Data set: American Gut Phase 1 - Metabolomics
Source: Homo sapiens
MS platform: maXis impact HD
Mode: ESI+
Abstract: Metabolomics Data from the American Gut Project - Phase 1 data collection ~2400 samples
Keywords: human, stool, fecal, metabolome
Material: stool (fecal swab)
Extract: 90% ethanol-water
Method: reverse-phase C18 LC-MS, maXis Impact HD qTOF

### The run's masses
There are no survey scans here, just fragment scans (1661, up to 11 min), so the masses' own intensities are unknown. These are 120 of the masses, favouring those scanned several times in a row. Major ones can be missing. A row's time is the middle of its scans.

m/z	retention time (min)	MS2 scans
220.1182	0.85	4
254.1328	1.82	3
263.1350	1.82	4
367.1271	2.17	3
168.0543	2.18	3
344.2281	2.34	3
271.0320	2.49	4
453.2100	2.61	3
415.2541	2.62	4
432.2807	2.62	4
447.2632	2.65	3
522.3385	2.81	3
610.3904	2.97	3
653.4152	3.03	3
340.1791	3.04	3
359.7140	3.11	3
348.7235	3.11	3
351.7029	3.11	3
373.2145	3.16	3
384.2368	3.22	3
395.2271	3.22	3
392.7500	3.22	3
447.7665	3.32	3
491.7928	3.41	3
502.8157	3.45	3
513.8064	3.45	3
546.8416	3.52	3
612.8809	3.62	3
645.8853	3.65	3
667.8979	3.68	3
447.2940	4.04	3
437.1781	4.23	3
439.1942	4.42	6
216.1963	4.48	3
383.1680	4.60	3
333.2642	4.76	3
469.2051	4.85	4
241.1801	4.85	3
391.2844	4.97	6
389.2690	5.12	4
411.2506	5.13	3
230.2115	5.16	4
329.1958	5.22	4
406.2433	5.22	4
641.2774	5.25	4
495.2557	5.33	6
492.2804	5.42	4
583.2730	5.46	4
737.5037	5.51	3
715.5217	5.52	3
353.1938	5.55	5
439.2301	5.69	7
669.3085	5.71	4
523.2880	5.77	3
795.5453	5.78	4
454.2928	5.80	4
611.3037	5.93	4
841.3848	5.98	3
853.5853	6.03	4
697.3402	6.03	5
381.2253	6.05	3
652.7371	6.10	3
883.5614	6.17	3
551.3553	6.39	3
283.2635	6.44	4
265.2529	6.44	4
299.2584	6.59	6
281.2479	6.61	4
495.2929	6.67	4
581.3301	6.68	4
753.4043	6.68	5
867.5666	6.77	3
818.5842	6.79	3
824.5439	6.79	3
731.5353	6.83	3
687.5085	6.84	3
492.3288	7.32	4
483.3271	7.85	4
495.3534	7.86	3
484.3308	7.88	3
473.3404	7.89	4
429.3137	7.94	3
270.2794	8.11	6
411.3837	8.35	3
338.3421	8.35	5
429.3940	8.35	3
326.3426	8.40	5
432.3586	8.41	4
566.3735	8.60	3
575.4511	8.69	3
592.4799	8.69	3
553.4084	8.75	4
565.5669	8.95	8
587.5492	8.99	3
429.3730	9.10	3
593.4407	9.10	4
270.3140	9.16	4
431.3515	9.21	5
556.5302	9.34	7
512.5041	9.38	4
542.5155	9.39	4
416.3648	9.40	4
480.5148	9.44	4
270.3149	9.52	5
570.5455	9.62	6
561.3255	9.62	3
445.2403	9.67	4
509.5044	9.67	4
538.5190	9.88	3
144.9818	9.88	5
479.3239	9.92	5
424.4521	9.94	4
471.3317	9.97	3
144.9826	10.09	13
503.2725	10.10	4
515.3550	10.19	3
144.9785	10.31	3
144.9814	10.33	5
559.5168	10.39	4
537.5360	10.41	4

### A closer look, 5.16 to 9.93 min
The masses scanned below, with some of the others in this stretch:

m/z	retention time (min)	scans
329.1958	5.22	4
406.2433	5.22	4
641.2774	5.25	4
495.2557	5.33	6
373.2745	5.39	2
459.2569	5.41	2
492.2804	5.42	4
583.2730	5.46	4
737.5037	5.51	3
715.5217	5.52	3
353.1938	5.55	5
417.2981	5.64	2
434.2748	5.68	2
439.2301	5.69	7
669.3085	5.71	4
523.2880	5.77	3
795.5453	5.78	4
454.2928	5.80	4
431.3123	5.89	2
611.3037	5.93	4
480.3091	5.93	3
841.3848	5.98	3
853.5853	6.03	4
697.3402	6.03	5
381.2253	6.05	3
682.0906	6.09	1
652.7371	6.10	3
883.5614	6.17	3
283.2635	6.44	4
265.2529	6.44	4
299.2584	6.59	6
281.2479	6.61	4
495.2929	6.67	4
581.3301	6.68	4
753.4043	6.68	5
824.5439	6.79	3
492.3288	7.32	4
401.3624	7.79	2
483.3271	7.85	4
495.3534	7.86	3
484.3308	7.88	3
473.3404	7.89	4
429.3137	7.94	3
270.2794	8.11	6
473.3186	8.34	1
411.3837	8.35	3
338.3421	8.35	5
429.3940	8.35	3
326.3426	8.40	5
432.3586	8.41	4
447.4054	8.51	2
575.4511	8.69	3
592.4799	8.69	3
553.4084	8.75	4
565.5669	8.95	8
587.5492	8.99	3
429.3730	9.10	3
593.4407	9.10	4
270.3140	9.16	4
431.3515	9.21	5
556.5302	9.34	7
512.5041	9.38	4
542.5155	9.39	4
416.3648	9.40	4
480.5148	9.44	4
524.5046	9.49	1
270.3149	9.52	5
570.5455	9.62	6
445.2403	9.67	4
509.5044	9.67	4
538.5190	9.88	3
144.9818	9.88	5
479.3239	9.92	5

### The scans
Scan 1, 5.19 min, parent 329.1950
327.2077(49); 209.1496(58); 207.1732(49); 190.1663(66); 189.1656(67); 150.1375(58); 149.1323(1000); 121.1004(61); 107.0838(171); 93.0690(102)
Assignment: C17H29O6+; most likely C17H28O6 as [M+H]+. No structure assigned. This scan alone may not settle the call.
Peak formulas, by exact mass: m/z 93.0690 C7H9+ | m/z 121.1004 C9H13+ | m/z 149.1323 C11H17+ | m/z 207.1732 C14H23O+

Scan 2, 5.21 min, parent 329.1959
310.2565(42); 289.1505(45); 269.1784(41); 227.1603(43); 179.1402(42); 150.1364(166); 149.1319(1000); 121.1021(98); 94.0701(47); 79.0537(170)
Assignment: C17H29O6+; most likely C17H28O6 as [M+H]+. No structure assigned. This scan alone may not settle the call.
Peak formulas, by exact mass: m/z 79.0537 C6H7+ | m/z 149.1319 C11H17+

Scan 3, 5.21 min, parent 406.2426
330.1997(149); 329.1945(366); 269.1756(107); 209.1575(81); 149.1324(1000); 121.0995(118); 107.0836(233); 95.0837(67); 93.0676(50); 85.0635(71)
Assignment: Tentative composition C19H36NO8+. This scan alone may not settle the call.
Peak formulas, by exact mass: m/z 149.1324 C11H17+ | m/z 269.1756 C15H25O4+ | m/z 329.1945 C17H29O6+ (C2H7NO2 lost)

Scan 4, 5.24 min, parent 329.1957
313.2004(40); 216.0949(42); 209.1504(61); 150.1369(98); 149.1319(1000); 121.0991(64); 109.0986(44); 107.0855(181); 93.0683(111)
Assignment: Ion formula C17H29O6+; adduct and structure open. This scan alone may not settle the call.
Peak formulas, by exact mass: m/z 107.0855 C8H11+ | m/z 149.1319 C11H17+

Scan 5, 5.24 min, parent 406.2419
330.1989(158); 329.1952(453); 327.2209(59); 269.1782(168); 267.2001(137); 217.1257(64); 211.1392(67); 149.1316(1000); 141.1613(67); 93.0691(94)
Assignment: Tentative composition C19H36NO8+. This scan alone may not settle the call.
Structure candidates for C19H32O8 [M+NH4]+, most likely first: icariside B5, CC1=CC(=O)CC(C)(C)C1(O)CCC(C)OC1OC(CO)C(O)C(O)C1O (6%) | Rehmaionoside C, CC(=O)C=CC1(O)C(C)(C)CCCC1(C)OC1OC(CO)C(O)C(O)C1O (4%) | something else (90%)
Peak formulas, by exact mass: m/z 93.0691 C7H9+ | m/z 149.1316 C11H17+ | m/z 269.1782 C18H23NO+• | m/z 329.1952 C17H29O6+ (C2H7NO2 lost)

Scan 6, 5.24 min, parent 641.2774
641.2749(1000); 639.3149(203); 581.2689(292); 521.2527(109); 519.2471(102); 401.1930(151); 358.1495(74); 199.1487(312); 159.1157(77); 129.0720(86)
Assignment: Tentative composition C29H46NaO14+. This scan alone may not settle the call.

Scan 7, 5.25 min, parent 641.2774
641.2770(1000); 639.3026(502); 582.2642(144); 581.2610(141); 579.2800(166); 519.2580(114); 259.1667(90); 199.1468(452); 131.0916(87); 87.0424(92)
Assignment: Tentative composition C29H46NaO14+. This scan alone may not settle the call.

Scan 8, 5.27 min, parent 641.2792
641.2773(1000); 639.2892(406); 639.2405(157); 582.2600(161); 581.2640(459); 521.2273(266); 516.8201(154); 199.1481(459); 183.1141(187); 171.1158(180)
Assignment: Tentative composition C29H46NaO14+. This scan alone may not settle the call.

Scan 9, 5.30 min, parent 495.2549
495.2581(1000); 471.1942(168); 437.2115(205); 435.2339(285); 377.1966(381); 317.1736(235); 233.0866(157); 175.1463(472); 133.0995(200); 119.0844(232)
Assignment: Tentative composition C24H40NaO9+. This scan alone may not settle the call.
Peak formulas, by exact mass: m/z 119.0844 C9H11+ | m/z 317.1736 C17H26NaO4+ | m/z 377.1966 C21H29O6+ | m/z 435.2339 C22H36NaO7+ (C2H4O2 lost) | m/z 437.2115 C21H34NaO8+ (C3H6O lost) | m/z 495.2581 C24H40NaO9+ precursor

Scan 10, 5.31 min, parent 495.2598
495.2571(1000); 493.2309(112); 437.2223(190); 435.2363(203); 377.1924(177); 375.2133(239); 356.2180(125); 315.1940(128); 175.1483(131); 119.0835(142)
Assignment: Tentative composition C27H43O4S2+.
Structure candidates for C27H42O4S2 [M+H]+, most likely first: CC(=O)OC1CCC2(C)C(CCC3C2CC(OC(C)=O)C2(C)C3CCC2C2(C)SCCS2)C1 (20%) | CCOC(=S)SC(COC(C)=O)CC1(C)CCCC2(C)C1CCC13CC(=O)C(C)(CCC12)C3 (3%) | something else (77%)
Peak formulas, by exact mass: m/z 175.1483 C13H19+ | m/z 315.1940 C20H27O3+ | m/z 375.2133 C26H31S+ | m/z 377.1924 C25H29OS+ | m/z 435.2363 C25H39O2S2+ (C2H4O2 lost) | m/z 495.2571 C27H43O4S2+ precursor

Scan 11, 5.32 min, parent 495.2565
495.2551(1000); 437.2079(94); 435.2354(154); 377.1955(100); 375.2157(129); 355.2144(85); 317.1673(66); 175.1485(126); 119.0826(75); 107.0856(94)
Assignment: Tentative composition C24H40NaO9+. This scan alone may not settle the call.

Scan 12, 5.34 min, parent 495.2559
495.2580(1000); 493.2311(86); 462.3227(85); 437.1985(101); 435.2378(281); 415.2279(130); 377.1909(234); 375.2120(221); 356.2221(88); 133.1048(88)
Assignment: Tentative composition C24H40NaO9+.

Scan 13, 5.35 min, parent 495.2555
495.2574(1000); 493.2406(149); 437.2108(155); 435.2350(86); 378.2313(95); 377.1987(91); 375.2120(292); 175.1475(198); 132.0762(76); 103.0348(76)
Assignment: Tentative composition C24H40NaO9+. This scan alone may not settle the call.

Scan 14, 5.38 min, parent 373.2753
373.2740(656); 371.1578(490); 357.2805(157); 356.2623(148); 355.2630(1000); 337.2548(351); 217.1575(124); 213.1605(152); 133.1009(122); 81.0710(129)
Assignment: Tentative composition C24H37O3+.

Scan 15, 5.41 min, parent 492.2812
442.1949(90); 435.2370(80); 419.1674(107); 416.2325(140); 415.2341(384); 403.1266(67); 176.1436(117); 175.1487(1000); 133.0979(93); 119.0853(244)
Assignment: C23H42NO10+; most likely C23H38O10 as [M+NH4]+. No structure assigned. This scan alone may not settle the call.
Peak formulas, by exact mass: m/z 119.0853 C9H11+ | m/z 175.1487 C13H19+ | m/z 176.1436 C12H18N+ | m/z 415.2341 C21H35O8+ (C2H7NO2 lost)

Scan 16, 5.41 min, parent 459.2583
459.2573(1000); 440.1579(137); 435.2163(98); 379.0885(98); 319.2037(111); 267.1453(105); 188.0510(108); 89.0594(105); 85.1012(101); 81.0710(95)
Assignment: Tentative composition C21H40NaO9+. This ion alone may not settle the call.

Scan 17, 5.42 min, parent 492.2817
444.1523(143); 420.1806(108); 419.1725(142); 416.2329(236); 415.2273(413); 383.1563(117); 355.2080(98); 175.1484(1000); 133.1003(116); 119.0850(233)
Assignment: C23H42NO10+; most likely C23H38O10 as [M+NH4]+. No structure assigned. This scan alone may not settle the call.
Peak formulas, by exact mass: m/z 119.0850 C9H11+ | m/z 133.1003 C10H13+ | m/z 175.1484 C13H19+

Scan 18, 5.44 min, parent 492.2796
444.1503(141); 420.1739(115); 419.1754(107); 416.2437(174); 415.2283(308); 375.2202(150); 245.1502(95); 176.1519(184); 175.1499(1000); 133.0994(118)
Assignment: Ion formula C23H42NO10+; adduct and structure open. This scan alone may not settle the call.

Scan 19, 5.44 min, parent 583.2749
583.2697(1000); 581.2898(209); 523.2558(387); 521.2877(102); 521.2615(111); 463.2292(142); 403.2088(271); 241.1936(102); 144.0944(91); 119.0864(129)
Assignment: Tentative composition C27H44NaO12+. This scan alone may not settle the call.

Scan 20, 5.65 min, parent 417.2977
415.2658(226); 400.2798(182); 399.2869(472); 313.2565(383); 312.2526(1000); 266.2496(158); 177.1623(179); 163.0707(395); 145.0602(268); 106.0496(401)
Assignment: C21H41N2O6+; most likely C21H40N2O6 as [M+H]+. No structure assigned.
Structure candidates for C21H40N2O6 [M+H]+, most likely first: CCCCCCCCCCCCCC(O)CC(=O)NCC(=O)NC(CO)C(=O)O (in silico) (13%) | CC(C)CCCCCCCCCCC(O)CC(=O)NCC(=O)NC(CO)C(=O)O (in silico) (5%) | something else (82%)
Peak formulas, by exact mass: m/z 106.0496 C3H8NO3+ | m/z 145.0602 C5H9N2O3+ | m/z 163.0707 C5H11N2O4+ | m/z 312.2526 C18H34NO3+ | m/z 399.2869 C21H39N2O5+ (H2O lost)

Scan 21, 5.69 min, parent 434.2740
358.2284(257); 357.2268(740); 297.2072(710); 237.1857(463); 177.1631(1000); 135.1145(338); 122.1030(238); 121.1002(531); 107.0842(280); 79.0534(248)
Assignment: C21H40NO8+; most likely C21H36O8 as [M+NH4]+. No structure assigned.
Structure candidates for C21H36O8 [M+NH4]+, most likely first: [7-acetyloxy-4,4-bis(3-acetyloxypropyl)heptyl] acetate, CC(=O)OCCCC(CCCOC(C)=O)(CCCOC(C)=O)CCCOC(C)=O (7%) | [(2S,3S,4R)-2,3,4-triacetyloxytridecyl] acetate, CCCCCCCCCC(OC(C)=O)C(OC(C)=O)C(COC(C)=O)OC(C)=O (5%) | something else (88%)
Peak formulas, by exact mass: m/z 79.0534 C6H7+ | m/z 121.1002 C9H13+ | m/z 177.1631 C13H21+ | m/z 237.1857 C15H25O2+ | m/z 297.2072 C17H29O4+ | m/z 357.2268 C19H33O6+ (C2H7NO2 lost)

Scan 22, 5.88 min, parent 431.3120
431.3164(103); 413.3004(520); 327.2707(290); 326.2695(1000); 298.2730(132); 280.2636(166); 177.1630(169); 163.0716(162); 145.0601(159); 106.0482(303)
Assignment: C22H43N2O6+; most likely C22H42N2O6 as [M+H]+. No structure assigned.
Structure candidates for C22H42N2O6 [M+H]+, most likely first: N-3-hydroxy-13-methyl-hexadecanoyl glycyl-serine, CC(C)CCCCCCCCCCCC(O)CC(=O)NCC(=O)NC(CO)C(=O)O (46%) | CCCCCCCCCCCCCCC(O)CC(=O)NCC(=O)NC(CO)C(=O)O (in silico) (4%) | something else (50%)
Peak formulas, by exact mass: m/z 145.0601 C5H9N2O3+ | m/z 163.0716 C5H11N2O4+ | m/z 177.1630 C13H21+ | m/z 280.2636 C18H34NO+ | m/z 298.2730 C18H36NO2+ | m/z 326.2695 C19H36NO3+ | m/z 413.3004 C22H41N2O5+ (H2O lost)

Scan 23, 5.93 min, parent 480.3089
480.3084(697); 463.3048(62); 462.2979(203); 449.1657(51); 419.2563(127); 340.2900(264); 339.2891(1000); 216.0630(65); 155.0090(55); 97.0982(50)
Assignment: Level 3: LPE 18:1 | C23H46NO7P | [M+H]+.
Peak formulas, by exact mass: m/z 216.0630 C5H15NO6P+ | m/z 339.2891 C21H39O3+ | m/z 419.2563 C21H40O6P+ (C2H7NO lost) | m/z 462.2979 C23H45NO6P+ (H2O lost) | m/z 480.3084 C23H47NO7P+ precursor

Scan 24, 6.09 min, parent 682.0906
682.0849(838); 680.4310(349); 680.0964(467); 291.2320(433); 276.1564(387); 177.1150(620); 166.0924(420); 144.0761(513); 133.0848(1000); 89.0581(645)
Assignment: Ion C25H26BrFN7O10+; neutral C25H25BrFN7O10, RDBE 16; structure open.
Peak formulas, by exact mass: m/z 133.0848 C6H13O3+ | m/z 144.0761 C5H10N3O2+ | m/z 682.0849 C25H26BrFN7O10+ precursor

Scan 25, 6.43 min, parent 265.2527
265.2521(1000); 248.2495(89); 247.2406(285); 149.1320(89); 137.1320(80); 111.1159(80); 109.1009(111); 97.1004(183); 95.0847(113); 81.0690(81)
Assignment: Ion formula C18H33O+; adduct and structure open.
Peak formulas, by exact mass: m/z 81.0690 C6H9+ | m/z 95.0847 C7H11+ | m/z 97.1004 C7H13+ | m/z 109.1009 C8H13+ | m/z 111.1159 C8H15+ | m/z 137.1320 C10H17+ | m/z 149.1320 C11H17+ | m/z 247.2406 C18H31+ (H2O lost) | m/z 265.2521 C18H33O+ precursor

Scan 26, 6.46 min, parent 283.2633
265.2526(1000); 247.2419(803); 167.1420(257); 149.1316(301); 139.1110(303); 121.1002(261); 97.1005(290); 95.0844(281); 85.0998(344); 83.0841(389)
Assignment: Ion formula C18H35O2+; adduct and structure open.
Peak formulas, by exact mass: m/z 95.0844 C7H11+ | m/z 97.1005 C7H13+ | m/z 121.1002 C9H13+ | m/z 139.1110 C9H15O+ | m/z 149.1316 C11H17+ | m/z 167.1420 C11H19O+ | m/z 247.2419 C18H31+ (2 H2O lost) | m/z 265.2526 C18H33O+ (H2O lost)

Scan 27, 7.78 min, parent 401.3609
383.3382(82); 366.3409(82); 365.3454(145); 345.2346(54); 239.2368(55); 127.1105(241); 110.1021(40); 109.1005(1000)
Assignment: Ion formula C24H49O4+; adduct and structure open. This ion alone may not settle the call.
Peak formulas, by exact mass: m/z 109.1005 C8H13+ | m/z 127.1105 C8H15O+ | m/z 239.2368 C16H31O+

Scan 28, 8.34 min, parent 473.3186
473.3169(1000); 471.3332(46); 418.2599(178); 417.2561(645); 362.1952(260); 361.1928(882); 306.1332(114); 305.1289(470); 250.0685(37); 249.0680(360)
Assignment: C29H46O3P+; most likely C29H45O3P as [M+H]+. No structure assigned. Likely class: Benzene and substituted derivatives.
Structure candidates for C29H45O3P [M+H]+, most likely first: CC(C)(C)c1ccc(OP(C)(=O)Oc2ccc(C(C)(C)C)cc2C(C)(C)C)c(C(C)(C)C)c1 (25%) | bis(2,4-ditert-butylphenyl) methyl phosphite, COP(Oc1ccc(C(C)(C)C)cc1C(C)(C)C)Oc1ccc(C(C)(C)C)cc1C(C)(C)C (14%) | Cc1cc(C(C)(C)C)c(OP(O)Oc2ccc(C(C)(C)C)cc2C(C)(C)C)c(C(C)(C)C)c1 (11%) | something else (50%)
Peak formulas, by exact mass: m/z 305.1289 C17H22O3P+ | m/z 361.1928 C21H30O3P+ | m/z 417.2561 C25H38O3P+ (C4H8 lost) | m/z 473.3169 C29H46O3P+ precursor

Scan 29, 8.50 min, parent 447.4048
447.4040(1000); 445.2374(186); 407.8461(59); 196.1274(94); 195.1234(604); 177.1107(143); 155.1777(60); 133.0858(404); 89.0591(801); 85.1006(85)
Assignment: C26H55O5+; most likely C26H54O5 as [M+H]+. No structure assigned.
Structure candidates for C26H54O5 [M+H]+, most likely first: 2-[2-[2-(2-octadecoxyethoxy)ethoxy]ethoxy]ethanol, CCCCCCCCCCCCCCCCCCOCCOCCOCCOCCO (49%) | something else (51%)
Peak formulas, by exact mass: m/z 85.1006 C6H13+ | m/z 195.1234 C8H19O5+ | m/z 447.4040 C26H55O5+ precursor

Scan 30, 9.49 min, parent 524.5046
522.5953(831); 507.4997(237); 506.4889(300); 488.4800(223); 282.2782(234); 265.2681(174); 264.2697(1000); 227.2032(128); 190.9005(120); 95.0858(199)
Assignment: [M+H]+ of Cer 18:1;O2/15:0, C33H65NO3 (rule-based lipid annotation).
Peak formulas, by exact mass: m/z 95.0858 C7H11+ | m/z 282.2782 C18H36NO+ | m/z 488.4800 C33H62NO+ (2 H2O lost)

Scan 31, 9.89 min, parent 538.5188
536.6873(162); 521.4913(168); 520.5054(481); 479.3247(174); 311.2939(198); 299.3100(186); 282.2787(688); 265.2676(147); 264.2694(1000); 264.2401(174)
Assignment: [M+H]+ of Cer 18:1;O2/16:0, C34H67NO3 (rule-based lipid annotation).
Peak formulas, by exact mass: m/z 264.2694 C18H34N+ | m/z 282.2787 C18H36NO+ | m/z 311.2939 C20H39O2+ | m/z 520.5054 C34H66NO2+ (H2O lost) | m/z 521.4913 C34H65O3+ (NH3 lost)

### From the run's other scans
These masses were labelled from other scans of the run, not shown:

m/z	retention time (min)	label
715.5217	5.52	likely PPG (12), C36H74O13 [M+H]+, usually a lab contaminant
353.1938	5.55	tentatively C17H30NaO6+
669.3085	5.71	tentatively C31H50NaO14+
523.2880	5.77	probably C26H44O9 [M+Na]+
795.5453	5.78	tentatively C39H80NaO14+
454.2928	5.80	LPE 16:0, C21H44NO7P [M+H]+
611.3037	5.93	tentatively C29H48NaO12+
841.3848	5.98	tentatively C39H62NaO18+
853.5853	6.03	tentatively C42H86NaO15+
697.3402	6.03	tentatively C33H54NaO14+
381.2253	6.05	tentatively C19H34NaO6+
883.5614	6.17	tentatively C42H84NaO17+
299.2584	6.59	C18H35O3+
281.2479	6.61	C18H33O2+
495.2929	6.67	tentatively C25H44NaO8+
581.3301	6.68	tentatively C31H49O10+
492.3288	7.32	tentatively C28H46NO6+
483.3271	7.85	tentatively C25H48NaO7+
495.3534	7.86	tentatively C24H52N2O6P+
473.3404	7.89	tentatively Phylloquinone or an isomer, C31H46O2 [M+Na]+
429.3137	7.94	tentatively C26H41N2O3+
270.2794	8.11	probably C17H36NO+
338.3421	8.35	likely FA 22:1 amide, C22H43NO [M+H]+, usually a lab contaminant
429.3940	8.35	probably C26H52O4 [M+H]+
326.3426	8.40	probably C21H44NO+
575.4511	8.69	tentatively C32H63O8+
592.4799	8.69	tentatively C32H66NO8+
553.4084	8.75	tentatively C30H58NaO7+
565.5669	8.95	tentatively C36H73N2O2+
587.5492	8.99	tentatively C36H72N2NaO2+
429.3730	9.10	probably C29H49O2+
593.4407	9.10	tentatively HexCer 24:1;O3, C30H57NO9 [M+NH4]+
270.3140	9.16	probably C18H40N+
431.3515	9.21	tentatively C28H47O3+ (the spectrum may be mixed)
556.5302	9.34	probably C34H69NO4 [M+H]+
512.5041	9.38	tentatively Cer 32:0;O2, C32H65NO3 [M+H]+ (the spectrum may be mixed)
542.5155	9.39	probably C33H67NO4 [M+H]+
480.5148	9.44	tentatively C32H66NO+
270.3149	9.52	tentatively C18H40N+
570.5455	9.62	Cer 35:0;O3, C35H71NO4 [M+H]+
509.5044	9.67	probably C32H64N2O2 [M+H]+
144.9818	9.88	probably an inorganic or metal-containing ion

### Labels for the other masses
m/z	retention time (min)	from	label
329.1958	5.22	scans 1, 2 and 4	probably C17H28O6 [M+H]+
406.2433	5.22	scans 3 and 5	tentatively C19H36NO8+
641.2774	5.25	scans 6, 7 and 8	tentatively C29H46NaO14+
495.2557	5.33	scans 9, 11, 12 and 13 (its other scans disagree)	tentatively C24H40NaO9+
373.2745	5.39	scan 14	tentatively C24H37O3+
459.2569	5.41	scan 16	tentatively C21H40NaO9+
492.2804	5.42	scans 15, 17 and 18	probably C23H38O10 [M+NH4]+
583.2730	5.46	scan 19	tentatively C27H44NaO12+
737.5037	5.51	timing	probably [M+Na]+ of the molecule that gives 715.5217 (likely PPG (12)), usually a lab contaminant
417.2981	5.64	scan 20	probably C21H40N2O6 [M+H]+
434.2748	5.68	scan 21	probably C21H36O8 [M+NH4]+
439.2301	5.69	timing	probably [M+Na]+ of the molecule that gives 434.2748 (C21H36O8)
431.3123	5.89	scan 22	probably C22H42N2O6 [M+H]+
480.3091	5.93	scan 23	LPE 18:1, C23H46NO7P [M+H]+
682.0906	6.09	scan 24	C25H26BrFN7O10+
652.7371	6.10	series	likely an ethoxylated polymer, in a series 44.026 Da apart in neutral mass
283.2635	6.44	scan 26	C18H35O2+
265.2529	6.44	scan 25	C18H33O+
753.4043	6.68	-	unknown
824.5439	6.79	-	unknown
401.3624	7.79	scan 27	probably C24H49O4+
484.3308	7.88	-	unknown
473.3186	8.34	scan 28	probably C29H45O3P [M+H]+
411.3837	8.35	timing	probably [M+H-H2O]+ of the molecule that gives 429.3940 (C26H52O4)
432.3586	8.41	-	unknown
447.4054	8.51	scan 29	probably C26H54O5 [M+H]+
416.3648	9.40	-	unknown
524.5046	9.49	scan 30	Cer 18:1;O2/15:0, C33H65NO3 [M+H]+
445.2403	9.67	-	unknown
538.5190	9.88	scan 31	Cer 18:1;O2/16:0, C34H67NO3 [M+H]+
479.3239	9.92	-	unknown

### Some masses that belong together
- At 5.52 min, 2 masses probably come from one molecule, likely PPG (12) (C36H74O13), usually a lab contaminant: 715.5217 [M+H]+ and 737.5037 [M+Na]+.
- At 5.68 min, 2 masses probably come from one molecule, C21H36O8: 434.2748 [M+NH4]+ and 439.2301 [M+Na]+.
- At 8.35 min, 2 masses probably come from one molecule, C26H52O4: 429.3940 [M+H]+ and 411.3837 [M+H-H2O]+.